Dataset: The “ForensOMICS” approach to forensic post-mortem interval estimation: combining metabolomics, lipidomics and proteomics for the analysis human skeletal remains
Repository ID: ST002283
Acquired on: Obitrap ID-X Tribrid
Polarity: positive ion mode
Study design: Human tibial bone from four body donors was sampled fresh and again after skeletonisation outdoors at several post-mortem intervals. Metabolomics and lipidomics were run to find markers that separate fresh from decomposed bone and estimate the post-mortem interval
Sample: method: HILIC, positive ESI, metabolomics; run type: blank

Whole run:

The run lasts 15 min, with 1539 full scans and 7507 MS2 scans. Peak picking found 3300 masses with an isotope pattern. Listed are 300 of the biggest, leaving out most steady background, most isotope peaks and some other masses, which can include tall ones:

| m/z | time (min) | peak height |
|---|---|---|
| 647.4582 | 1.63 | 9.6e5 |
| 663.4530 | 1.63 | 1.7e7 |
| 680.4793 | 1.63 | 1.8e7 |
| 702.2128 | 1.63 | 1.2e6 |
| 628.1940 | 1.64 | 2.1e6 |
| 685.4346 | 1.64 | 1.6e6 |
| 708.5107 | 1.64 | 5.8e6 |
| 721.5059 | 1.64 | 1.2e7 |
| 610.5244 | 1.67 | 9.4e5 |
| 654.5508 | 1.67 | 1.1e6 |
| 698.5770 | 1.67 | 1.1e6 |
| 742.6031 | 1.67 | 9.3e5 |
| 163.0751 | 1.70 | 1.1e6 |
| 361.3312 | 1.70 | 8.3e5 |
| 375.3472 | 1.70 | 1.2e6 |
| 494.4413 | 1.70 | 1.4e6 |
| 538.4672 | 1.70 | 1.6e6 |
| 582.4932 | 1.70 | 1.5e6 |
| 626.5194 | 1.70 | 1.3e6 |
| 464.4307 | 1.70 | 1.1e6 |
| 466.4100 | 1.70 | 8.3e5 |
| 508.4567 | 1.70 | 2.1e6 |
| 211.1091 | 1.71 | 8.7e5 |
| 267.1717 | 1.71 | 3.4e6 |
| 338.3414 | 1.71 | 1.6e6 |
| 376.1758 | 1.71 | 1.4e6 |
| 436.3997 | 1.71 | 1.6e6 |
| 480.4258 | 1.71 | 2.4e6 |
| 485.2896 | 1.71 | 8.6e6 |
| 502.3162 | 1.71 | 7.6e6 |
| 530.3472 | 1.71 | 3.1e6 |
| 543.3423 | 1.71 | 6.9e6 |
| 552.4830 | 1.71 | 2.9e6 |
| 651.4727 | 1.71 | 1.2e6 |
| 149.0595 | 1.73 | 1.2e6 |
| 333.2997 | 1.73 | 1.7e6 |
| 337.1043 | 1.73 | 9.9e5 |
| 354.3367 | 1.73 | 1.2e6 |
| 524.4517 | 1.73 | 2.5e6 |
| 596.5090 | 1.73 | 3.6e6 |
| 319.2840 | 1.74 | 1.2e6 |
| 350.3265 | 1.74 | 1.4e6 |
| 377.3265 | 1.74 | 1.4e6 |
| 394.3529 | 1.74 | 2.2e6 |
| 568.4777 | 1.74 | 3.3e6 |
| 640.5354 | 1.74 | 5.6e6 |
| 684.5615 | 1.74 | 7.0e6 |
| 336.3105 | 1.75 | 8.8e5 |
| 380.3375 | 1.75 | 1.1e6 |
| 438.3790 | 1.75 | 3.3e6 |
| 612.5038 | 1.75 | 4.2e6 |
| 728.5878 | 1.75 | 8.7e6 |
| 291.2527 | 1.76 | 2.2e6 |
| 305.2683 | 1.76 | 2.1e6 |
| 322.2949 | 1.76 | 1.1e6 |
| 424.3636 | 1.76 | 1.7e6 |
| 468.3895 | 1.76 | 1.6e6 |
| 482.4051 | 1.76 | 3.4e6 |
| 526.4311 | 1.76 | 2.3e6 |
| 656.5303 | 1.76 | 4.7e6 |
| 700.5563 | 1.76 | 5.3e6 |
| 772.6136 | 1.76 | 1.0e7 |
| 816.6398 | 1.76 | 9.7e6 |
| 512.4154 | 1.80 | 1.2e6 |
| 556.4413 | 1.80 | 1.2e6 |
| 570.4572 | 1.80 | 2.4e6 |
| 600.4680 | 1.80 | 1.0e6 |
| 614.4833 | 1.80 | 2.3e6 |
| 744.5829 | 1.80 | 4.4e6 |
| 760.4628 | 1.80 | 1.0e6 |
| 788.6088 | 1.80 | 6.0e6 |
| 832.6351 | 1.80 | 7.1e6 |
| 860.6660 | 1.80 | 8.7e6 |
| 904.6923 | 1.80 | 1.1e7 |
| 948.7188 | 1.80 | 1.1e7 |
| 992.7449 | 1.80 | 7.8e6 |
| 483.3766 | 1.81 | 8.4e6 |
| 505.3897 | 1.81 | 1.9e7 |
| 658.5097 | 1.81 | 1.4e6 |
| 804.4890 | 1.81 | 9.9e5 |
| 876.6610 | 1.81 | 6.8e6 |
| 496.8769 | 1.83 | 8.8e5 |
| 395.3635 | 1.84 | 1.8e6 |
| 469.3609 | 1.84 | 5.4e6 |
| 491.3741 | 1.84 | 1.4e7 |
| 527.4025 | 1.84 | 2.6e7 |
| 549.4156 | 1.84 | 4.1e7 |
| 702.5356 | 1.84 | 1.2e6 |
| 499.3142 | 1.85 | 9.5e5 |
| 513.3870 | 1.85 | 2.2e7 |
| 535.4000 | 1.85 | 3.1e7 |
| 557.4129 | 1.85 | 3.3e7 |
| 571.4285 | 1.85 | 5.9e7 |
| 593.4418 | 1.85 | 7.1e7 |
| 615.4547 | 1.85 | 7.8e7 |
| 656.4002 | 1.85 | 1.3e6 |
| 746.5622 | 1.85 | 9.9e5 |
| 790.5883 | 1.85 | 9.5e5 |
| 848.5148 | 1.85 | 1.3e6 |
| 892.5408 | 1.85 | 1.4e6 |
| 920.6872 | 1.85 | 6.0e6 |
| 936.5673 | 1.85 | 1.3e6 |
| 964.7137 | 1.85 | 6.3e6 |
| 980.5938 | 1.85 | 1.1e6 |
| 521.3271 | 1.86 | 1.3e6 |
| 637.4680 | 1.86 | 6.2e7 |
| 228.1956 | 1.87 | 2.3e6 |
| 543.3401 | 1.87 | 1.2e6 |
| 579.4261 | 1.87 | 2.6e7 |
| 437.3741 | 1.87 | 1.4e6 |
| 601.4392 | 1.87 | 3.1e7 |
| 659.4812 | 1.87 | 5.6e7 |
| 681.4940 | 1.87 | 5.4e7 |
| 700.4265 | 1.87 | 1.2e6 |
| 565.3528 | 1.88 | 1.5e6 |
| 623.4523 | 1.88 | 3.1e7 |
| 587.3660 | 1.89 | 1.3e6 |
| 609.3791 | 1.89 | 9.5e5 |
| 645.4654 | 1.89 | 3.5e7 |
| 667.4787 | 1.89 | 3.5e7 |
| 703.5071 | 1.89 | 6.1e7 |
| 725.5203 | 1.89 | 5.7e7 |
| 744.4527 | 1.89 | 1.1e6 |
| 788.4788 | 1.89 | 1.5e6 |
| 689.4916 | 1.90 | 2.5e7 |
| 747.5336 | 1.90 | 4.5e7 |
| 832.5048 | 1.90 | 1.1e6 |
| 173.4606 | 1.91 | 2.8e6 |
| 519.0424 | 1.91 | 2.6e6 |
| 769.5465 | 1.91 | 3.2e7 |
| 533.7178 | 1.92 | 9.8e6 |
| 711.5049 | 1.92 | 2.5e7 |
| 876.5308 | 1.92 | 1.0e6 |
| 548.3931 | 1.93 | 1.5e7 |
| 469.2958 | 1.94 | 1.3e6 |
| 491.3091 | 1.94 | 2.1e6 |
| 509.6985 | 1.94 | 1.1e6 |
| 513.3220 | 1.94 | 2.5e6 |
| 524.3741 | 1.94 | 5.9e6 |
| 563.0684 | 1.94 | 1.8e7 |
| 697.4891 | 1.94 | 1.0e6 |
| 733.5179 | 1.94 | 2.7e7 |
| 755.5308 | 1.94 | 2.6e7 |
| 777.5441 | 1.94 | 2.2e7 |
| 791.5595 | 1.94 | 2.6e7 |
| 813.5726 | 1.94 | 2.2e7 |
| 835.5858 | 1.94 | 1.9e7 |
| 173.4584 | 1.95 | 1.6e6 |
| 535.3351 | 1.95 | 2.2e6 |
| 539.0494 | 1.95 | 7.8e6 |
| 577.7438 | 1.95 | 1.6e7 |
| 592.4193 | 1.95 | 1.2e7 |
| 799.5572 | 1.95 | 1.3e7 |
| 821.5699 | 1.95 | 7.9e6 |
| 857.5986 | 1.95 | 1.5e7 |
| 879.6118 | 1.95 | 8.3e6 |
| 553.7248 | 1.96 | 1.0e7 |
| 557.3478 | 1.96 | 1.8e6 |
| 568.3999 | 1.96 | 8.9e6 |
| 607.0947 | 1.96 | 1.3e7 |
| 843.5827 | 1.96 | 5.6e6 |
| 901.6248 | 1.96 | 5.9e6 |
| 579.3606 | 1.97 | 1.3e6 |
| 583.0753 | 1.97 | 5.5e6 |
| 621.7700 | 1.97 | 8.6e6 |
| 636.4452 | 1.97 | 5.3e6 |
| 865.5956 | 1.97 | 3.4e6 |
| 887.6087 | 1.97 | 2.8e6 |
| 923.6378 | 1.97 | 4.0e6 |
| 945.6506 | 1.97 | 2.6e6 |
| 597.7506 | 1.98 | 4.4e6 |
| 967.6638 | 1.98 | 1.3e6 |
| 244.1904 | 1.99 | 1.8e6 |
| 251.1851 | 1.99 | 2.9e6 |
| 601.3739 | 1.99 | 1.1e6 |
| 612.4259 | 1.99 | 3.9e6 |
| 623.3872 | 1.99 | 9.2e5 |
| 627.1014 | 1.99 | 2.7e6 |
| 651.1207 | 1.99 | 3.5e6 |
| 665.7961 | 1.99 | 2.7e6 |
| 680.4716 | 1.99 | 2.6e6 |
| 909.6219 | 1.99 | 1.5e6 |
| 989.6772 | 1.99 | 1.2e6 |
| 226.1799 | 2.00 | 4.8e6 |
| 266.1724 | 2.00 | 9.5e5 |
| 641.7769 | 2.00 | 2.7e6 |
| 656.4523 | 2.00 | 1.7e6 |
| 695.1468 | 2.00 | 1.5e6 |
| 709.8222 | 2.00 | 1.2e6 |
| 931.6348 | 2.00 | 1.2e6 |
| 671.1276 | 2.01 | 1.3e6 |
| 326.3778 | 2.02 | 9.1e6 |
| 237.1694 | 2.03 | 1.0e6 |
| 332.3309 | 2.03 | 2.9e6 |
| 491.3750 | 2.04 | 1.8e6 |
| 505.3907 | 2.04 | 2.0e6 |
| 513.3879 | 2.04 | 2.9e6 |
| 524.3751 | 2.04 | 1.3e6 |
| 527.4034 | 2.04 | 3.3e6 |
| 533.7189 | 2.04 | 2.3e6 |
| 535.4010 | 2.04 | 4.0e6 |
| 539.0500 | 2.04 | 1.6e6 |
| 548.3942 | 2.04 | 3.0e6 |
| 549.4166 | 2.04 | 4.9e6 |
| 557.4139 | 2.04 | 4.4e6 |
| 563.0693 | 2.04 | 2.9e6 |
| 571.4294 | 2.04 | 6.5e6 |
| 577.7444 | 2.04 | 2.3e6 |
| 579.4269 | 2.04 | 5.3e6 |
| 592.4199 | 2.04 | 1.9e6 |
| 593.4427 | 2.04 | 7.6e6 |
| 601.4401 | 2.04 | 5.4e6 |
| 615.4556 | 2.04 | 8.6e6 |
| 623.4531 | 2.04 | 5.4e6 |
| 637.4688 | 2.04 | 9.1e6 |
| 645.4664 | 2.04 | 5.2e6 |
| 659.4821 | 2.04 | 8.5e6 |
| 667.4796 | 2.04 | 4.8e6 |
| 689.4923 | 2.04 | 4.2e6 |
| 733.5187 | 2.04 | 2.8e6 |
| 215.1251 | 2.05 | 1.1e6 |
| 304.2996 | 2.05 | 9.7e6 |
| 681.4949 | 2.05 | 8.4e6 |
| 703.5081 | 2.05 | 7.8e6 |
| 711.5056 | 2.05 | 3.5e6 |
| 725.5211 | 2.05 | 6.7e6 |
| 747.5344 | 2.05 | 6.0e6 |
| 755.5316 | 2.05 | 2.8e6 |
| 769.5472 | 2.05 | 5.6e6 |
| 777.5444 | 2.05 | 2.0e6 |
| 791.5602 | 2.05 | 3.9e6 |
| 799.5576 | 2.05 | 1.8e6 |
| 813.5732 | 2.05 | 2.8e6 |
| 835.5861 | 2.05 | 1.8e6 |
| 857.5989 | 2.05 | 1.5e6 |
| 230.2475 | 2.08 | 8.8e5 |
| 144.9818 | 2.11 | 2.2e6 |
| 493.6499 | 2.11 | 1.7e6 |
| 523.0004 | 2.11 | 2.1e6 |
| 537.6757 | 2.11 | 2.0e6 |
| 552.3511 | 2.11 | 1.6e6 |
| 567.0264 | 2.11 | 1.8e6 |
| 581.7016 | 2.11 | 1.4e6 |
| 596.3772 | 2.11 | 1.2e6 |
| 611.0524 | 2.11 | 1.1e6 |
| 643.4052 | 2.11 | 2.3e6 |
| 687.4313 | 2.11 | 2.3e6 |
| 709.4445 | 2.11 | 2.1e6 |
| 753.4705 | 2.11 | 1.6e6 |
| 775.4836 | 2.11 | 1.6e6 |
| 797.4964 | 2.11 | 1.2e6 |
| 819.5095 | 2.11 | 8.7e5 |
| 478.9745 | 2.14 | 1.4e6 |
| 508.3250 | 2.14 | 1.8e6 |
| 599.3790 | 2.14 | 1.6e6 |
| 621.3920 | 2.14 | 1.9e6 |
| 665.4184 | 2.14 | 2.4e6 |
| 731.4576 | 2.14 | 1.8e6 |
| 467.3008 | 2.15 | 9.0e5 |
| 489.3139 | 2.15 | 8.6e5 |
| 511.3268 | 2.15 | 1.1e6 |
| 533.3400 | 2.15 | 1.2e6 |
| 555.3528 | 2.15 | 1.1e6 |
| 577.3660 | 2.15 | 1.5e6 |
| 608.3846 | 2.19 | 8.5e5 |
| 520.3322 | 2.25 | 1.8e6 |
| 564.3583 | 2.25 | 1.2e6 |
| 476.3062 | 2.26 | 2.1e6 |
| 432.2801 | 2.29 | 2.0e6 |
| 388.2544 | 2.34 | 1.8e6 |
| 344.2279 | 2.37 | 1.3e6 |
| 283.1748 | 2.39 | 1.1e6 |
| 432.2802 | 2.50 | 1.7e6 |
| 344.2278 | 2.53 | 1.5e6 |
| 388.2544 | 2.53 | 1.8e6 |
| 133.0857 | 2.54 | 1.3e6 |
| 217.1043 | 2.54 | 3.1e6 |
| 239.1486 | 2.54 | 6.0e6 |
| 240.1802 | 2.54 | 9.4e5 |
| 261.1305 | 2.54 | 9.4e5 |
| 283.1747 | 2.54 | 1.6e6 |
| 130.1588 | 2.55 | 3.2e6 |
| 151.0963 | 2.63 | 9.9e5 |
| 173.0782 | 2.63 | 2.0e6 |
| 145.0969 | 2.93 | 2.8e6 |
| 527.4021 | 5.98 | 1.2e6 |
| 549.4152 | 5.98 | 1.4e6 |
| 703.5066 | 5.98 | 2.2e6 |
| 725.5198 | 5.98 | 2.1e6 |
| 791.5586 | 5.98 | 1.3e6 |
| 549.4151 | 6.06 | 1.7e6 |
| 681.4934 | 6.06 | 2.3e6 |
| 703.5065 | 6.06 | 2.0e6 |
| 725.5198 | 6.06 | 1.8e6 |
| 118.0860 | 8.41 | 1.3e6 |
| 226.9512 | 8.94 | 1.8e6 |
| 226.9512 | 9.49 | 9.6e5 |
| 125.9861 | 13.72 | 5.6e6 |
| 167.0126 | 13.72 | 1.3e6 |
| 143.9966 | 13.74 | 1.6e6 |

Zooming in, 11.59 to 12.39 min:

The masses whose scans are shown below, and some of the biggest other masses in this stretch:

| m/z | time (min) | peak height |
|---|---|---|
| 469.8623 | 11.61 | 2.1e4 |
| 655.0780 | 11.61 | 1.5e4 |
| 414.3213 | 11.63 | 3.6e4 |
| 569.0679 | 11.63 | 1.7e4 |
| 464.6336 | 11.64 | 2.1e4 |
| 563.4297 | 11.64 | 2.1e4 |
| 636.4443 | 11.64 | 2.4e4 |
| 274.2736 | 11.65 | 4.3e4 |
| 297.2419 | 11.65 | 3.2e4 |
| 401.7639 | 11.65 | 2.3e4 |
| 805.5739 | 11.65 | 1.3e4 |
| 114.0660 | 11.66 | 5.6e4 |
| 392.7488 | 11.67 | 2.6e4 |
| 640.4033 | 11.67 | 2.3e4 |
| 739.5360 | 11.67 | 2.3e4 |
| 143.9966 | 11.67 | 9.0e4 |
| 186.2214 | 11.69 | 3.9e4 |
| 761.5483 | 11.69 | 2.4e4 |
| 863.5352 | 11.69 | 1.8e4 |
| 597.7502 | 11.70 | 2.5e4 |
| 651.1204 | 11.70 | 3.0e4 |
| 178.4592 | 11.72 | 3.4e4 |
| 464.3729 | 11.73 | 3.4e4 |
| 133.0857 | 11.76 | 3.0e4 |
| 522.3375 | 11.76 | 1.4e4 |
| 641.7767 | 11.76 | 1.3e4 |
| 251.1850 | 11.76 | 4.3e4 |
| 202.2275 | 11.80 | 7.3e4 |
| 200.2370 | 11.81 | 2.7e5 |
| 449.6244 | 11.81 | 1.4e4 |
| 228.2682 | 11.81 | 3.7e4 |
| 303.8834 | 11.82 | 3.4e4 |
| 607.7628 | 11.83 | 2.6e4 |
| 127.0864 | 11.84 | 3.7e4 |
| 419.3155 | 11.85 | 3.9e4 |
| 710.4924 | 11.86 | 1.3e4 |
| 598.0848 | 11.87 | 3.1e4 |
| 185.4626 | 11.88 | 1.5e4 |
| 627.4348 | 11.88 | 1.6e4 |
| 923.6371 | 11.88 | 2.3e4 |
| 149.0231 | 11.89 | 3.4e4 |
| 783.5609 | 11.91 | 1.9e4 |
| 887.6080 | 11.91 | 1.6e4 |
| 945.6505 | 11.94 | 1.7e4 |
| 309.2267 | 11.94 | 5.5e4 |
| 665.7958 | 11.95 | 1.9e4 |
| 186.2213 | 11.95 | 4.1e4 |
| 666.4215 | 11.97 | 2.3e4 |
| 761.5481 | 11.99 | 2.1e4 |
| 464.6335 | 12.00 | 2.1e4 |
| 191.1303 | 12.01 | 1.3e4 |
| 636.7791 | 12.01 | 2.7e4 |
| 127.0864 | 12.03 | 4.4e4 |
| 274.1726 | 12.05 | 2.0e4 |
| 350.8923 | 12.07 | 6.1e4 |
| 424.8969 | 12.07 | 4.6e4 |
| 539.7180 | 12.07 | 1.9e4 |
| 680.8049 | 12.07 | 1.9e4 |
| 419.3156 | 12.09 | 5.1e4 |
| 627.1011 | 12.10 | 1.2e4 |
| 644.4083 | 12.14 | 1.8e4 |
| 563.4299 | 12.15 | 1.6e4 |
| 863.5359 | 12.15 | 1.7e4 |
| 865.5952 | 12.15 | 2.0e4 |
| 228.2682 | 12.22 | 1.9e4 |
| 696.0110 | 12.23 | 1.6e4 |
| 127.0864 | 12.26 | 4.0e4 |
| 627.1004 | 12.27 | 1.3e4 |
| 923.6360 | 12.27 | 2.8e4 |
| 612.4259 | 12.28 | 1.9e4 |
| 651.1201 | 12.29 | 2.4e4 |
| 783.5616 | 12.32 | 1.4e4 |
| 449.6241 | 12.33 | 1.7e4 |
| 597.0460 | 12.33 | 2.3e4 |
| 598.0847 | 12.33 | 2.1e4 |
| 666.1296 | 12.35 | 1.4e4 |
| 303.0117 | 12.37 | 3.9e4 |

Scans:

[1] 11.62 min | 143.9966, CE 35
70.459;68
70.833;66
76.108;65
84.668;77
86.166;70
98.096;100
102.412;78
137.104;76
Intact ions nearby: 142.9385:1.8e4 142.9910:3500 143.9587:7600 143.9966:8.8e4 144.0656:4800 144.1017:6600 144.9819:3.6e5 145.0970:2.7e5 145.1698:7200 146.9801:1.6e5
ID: Likely inorganic or metal-containing ion. This scan alone may not settle the call.

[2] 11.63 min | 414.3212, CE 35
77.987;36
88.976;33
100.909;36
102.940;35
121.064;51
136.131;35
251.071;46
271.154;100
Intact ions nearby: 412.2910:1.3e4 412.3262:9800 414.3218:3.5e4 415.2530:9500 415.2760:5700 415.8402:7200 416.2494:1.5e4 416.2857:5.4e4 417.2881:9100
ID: Composition C23H44NO5+; not identified further. This scan alone may not settle the call. Some main peaks are unassigned, so the spectrum may be mixed.

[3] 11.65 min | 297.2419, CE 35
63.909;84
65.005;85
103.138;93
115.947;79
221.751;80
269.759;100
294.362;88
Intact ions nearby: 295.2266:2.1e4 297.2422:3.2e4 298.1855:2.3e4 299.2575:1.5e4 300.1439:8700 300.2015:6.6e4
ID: Composition C18H33O3+; not identified further. This scan alone may not settle the call. Some main peaks are unassigned, so the spectrum may be mixed.

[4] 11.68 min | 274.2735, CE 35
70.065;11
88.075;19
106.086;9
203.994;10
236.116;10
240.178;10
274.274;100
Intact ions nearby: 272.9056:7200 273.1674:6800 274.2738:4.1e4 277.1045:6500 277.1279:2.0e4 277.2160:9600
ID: Composition C16H36NO2+; not identified further.
Peak assignments: 70.065 C4H8N+ | 88.075 C4H10NO+ | 106.086 C4H12NO2+ | 274.274 precursor

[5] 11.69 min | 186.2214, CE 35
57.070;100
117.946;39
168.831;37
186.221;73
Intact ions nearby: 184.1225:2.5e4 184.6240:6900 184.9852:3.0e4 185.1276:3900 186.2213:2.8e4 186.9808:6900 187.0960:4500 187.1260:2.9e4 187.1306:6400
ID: Composition C12H28N+; not identified further. Likely class: Organonitrogen compounds.
Peak assignments: 57.070 C4H9+ | 186.221 precursor

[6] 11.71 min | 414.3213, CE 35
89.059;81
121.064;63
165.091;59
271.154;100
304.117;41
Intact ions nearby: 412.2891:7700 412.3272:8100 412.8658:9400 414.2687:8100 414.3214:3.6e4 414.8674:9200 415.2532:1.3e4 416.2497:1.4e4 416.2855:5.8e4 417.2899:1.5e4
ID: Composition C23H44NO5+; not identified further.
Peak assignments: 121.064 C8H9O+ | 165.091 C10H13O2+ | 271.154 C14H23O5+

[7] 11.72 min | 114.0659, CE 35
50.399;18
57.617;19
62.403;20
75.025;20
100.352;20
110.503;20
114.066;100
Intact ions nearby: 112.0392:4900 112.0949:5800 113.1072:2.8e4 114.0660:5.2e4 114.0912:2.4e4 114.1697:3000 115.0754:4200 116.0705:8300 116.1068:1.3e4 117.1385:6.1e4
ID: Composition C4H8N3O+; not identified further. This scan alone may not settle the call.

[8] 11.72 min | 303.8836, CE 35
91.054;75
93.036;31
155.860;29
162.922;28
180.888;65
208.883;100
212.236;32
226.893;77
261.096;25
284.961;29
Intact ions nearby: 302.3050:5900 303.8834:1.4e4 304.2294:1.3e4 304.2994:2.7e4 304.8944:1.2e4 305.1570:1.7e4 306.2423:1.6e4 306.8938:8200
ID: Likely inorganic or metal-containing ion. The spectrum may be mixed.

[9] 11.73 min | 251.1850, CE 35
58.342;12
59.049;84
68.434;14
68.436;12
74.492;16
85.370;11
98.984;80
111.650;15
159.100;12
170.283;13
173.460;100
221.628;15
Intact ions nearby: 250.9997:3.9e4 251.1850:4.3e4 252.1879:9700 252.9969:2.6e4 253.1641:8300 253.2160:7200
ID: Composition C12H27O5+; not identified further. This scan alone may not settle the call. Some main peaks are unassigned, so the spectrum may be mixed.

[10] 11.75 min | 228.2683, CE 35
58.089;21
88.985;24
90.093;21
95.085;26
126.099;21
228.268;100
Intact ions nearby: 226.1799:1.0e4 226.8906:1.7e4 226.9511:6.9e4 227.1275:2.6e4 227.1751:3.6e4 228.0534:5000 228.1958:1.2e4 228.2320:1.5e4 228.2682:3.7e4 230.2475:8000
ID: Composition C15H34N+; not identified further. This scan alone may not settle the call.

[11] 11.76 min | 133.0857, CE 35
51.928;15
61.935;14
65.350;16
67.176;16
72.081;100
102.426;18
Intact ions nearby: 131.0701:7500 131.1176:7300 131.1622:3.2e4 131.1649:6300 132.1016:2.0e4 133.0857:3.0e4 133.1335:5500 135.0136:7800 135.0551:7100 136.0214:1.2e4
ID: Best ion formula, uncertain: C6H13O3+. Some main peaks are unassigned, so the spectrum may be mixed.

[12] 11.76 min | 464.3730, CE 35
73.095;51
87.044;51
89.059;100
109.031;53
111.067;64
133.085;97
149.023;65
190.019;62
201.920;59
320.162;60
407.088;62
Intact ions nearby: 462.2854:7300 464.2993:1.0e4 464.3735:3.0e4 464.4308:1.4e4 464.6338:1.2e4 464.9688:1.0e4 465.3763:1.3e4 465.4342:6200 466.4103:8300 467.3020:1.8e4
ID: Composition C28H50NO4+; not identified further. This scan alone may not settle the call. The spectrum may be mixed.
Peak assignments: 87.044 C4H7O2+ | 149.023 C8H5O3+

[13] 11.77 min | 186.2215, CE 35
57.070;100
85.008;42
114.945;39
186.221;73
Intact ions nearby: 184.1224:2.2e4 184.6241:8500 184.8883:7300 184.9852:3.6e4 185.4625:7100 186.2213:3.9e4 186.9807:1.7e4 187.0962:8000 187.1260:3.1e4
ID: Composition C12H28N+; not identified further. Likely class: Organonitrogen compounds.
Peak assignments: 57.070 C4H9+ | 186.221 precursor

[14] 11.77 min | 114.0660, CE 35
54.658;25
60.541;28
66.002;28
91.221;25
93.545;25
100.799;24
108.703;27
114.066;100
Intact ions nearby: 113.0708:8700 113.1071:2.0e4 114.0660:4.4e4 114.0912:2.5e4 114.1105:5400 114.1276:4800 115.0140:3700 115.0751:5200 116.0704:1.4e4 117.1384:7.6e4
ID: Best ion formula, uncertain: C4H8N3O+. This scan alone may not settle the call.

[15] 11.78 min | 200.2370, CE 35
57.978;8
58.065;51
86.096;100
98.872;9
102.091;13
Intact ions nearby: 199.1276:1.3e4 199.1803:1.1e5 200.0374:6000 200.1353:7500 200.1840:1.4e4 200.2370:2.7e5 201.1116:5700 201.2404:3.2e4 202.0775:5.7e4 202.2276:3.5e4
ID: Composition C13H30N+; not identified further. Likely class: Organonitrogen compounds.
Peak assignments: 58.065 C3H8N+ | 86.096 C5H12N+
Possible structures for C13H30N [M]+ (probability): triethyl(heptyl)azanium, CCCCCCC[N+](CC)(CC)CC: 0.12 | diethyl-methyl-octylazanium, CCCCCCCC[N+](C)(CC)CC: 0.09 | none of these: 0.79

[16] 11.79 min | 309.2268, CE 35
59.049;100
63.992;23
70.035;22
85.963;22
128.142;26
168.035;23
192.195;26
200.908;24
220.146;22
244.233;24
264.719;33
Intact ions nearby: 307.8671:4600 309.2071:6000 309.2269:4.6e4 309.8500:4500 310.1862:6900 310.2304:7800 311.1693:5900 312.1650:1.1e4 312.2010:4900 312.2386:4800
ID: Best ion formula, uncertain: C15H33O6+. This scan alone may not settle the call. Some main peaks are unassigned, so the spectrum may be mixed.

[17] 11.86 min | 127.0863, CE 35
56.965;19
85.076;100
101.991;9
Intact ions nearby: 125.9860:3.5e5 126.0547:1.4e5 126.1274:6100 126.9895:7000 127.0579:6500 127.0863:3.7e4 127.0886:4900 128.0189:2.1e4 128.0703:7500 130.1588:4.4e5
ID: Ion C6H11N2O+, likely [M+H]+ of C6H10N2O; structure open.
Peak assignments: 85.076 C4H9N2+ (loss of C2H2O)

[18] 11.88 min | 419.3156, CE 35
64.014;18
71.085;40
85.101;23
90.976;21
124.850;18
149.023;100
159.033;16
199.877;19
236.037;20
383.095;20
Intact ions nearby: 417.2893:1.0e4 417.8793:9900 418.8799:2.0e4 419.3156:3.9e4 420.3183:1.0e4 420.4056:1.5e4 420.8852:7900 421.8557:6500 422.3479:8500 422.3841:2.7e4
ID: Composition C26H43O4+; not identified further. Likely class: Benzene and substituted derivatives.
Peak assignments: 71.085 C5H11+ | 85.101 C6H13+ | 149.023 C8H5O3+
Possible structures for C26H42O4 [M+H]+ (probability): Diisononyl phthalate, CC(C)CCCCCCOC(=O)c1ccccc1C(=O)OCCCCCCC(C)C: 0.26 | Octyl decyl phthalate, CCCCCCCCCCOC(=O)c1ccccc1C(=O)OCCCCCCCC: 0.04 | Maxacalcitol, C=C1C(=CC=C2CCCC3(C)C2CCC3C(C)OCCC(C)(C)O)CC(O)CC1O: 0.03 | none of these: 0.67

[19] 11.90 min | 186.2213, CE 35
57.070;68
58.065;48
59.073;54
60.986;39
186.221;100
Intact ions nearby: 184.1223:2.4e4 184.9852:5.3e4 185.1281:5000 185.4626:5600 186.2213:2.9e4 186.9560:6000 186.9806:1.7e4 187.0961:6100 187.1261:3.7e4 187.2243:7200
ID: Composition C12H28N+; not identified further. Likely class: Organonitrogen compounds.
Peak assignments: 57.070 C4H9+ | 58.065 C3H8N+ | 186.221 precursor

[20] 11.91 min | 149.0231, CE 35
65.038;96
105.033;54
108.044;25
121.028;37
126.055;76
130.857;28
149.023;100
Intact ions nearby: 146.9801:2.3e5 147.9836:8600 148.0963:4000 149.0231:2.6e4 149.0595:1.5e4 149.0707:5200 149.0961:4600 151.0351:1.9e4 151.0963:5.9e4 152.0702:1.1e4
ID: Composition C8H5O3+; not identified further.
Peak assignments: 65.038 C5H5+ (loss of C3O3) | 105.033 C7H5O+ (loss of CO2) | 121.028 C7H5O2+ (loss of CO) | 149.023 precursor

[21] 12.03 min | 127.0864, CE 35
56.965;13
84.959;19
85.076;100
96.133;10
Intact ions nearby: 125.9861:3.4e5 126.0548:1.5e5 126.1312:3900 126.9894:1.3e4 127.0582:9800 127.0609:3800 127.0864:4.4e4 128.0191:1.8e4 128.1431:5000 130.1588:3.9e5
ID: Composition C6H11N2O+; not identified further.
Peak assignments: 85.076 C4H9N2+ (loss of C2H2O)

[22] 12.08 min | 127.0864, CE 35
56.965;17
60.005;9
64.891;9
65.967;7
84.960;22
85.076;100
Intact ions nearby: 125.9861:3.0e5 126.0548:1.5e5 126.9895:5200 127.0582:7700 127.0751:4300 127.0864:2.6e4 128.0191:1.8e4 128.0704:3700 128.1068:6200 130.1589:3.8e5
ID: Composition C6H11N2O+; not identified further.
Peak assignments: 85.076 C4H9N2+ (loss of C2H2O)

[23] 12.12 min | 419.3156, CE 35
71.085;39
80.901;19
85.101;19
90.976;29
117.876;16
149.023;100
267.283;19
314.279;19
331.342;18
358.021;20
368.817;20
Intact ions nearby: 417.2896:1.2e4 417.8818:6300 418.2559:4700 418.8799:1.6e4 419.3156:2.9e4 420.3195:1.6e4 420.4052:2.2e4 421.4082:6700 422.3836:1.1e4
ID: Composition C26H43O4+; not identified further. Likely class: Benzene and substituted derivatives.
Peak assignments: 71.085 C5H11+ | 85.101 C6H13+ | 149.023 C8H5O3+
Possible structures for C26H42O4 [M+H]+ (probability): Diisononyl phthalate, CC(C)CCCCCCOC(=O)c1ccccc1C(=O)OCCCCCCC(C)C: 0.26 | Octyl decyl phthalate, CCCCCCCCCCOC(=O)c1ccccc1C(=O)OCCCCCCCC: 0.05 | CC(C)CCCCCCCCCCCOC(=O)c1ccccc1C(=O)OCC(C)C: 0.03 | bis(2-ethylheptyl) benzene-1,2-dicarboxylate, CCCCCC(CC)COC(=O)c1ccccc1C(=O)OCC(CC)CCCCC: 0.03 | none of these: 0.63

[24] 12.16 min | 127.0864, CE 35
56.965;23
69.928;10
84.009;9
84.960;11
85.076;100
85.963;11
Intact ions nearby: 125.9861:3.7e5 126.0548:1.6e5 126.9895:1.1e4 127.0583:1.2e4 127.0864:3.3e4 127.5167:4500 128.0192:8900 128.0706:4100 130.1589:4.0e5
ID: Composition C6H11N2O+; not identified further.
Peak assignments: 85.076 C4H9N2+ (loss of C2H2O)

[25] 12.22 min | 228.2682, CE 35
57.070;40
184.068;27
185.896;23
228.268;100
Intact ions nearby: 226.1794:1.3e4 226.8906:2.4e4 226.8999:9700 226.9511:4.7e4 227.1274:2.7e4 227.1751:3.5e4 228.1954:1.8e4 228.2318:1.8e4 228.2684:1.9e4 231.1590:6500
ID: Best ion formula, uncertain: C15H34N+. The spectrum may be mixed.

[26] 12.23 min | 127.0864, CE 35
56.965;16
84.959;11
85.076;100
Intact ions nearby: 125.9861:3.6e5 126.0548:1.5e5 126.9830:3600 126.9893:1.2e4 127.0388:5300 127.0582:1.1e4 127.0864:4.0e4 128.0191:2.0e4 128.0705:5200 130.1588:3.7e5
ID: Composition C6H11N2O+; not identified further.
Peak assignments: 85.076 C4H9N2+ (loss of C2H2O)

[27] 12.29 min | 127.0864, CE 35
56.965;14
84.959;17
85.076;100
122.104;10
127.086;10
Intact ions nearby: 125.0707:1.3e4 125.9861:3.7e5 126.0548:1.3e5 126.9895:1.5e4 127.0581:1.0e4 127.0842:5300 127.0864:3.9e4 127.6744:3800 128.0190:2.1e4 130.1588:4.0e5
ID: Composition C6H11N2O+; not identified further.
Peak assignments: 85.076 C4H9N2+ (loss of C2H2O) | 127.086 precursor

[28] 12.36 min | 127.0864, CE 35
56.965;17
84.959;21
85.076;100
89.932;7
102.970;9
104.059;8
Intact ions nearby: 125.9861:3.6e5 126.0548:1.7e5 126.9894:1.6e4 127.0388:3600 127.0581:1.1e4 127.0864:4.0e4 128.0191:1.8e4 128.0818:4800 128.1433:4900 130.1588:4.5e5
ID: Composition C6H11N2O+; not identified further.
Peak assignments: 85.076 C4H9N2+ (loss of C2H2O)

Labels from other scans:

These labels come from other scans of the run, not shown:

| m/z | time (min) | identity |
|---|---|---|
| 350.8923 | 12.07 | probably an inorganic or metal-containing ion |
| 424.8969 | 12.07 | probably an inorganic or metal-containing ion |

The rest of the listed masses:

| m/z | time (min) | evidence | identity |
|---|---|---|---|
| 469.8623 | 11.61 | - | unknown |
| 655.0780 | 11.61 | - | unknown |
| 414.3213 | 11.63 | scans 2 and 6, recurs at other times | probably C23H44NO5+ (the spectrum may be mixed) (perhaps background, or a peak's tail) |
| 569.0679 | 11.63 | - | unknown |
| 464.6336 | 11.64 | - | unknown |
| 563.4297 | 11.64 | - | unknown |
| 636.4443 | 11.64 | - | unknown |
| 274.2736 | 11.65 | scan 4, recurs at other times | C16H36NO2+ (perhaps background, or a peak's tail) |
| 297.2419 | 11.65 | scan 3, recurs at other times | probably C18H33O3+ (the spectrum may be mixed) (perhaps background, or a peak's tail) |
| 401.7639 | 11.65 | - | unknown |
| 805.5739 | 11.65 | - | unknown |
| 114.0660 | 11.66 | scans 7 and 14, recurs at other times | probably C4H8N3O+ (perhaps background, or a peak's tail) |
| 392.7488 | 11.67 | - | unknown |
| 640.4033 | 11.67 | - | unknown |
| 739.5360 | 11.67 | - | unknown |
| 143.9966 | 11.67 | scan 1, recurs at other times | probably an inorganic or metal-containing ion (perhaps background, or a peak's tail) |
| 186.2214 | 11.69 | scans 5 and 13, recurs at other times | C12H28N+ (perhaps background, or a peak's tail) |
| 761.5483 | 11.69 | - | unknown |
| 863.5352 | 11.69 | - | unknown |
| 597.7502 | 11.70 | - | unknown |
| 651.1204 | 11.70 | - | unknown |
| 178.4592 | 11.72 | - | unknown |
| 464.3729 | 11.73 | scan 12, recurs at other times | probably C28H50NO4+ (the spectrum may be mixed) (perhaps background, or a peak's tail) |
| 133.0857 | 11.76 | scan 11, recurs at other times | tentatively C6H13O3+ (the spectrum may be mixed) (perhaps background, or a peak's tail) |
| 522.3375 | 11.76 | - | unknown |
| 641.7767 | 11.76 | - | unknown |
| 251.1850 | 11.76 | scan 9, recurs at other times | probably C12H27O5+ (the spectrum may be mixed) (perhaps background, or a peak's tail) |
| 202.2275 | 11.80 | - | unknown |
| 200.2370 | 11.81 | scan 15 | C13H30N+ |
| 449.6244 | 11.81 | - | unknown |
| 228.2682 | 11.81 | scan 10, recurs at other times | probably C15H34N+ (perhaps background, or a peak's tail) |
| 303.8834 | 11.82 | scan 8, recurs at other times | probably an inorganic or metal-containing ion (perhaps background, or a peak's tail) |
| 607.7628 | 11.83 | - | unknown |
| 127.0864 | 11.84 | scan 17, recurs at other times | probably C6H10N2O [M+H]+ (perhaps background, or a peak's tail) |
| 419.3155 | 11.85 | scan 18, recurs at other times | C26H43O4+ (perhaps background, or a peak's tail) |
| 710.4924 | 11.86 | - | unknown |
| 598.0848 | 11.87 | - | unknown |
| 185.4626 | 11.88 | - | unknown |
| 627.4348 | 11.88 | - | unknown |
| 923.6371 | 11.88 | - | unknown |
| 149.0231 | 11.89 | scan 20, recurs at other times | C8H5O3+ (perhaps background, or a peak's tail) |
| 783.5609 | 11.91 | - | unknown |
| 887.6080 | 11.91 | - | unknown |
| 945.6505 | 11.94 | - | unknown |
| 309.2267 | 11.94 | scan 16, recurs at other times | tentatively C15H33O6+ (the spectrum may be mixed) (perhaps background, or a peak's tail) |
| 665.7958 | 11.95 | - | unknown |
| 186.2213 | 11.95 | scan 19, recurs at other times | C12H28N+ (perhaps background, or a peak's tail) |
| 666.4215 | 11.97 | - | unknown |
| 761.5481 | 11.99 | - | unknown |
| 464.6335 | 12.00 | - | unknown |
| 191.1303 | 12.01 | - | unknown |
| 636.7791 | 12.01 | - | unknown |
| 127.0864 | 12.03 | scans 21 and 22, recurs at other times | C6H11N2O+ (perhaps background, or a peak's tail) |
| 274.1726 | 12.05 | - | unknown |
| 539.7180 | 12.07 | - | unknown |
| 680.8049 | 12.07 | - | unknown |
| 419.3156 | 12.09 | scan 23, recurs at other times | C26H43O4+ (perhaps background, or a peak's tail) |
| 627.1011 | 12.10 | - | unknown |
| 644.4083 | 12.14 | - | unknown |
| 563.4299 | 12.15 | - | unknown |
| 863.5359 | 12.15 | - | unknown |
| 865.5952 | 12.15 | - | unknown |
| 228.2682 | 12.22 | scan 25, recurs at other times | tentatively C15H34N+ (the spectrum may be mixed) (perhaps background, or a peak's tail) |
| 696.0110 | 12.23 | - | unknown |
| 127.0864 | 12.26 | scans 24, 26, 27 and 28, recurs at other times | C6H11N2O+ (perhaps background, or a peak's tail) |
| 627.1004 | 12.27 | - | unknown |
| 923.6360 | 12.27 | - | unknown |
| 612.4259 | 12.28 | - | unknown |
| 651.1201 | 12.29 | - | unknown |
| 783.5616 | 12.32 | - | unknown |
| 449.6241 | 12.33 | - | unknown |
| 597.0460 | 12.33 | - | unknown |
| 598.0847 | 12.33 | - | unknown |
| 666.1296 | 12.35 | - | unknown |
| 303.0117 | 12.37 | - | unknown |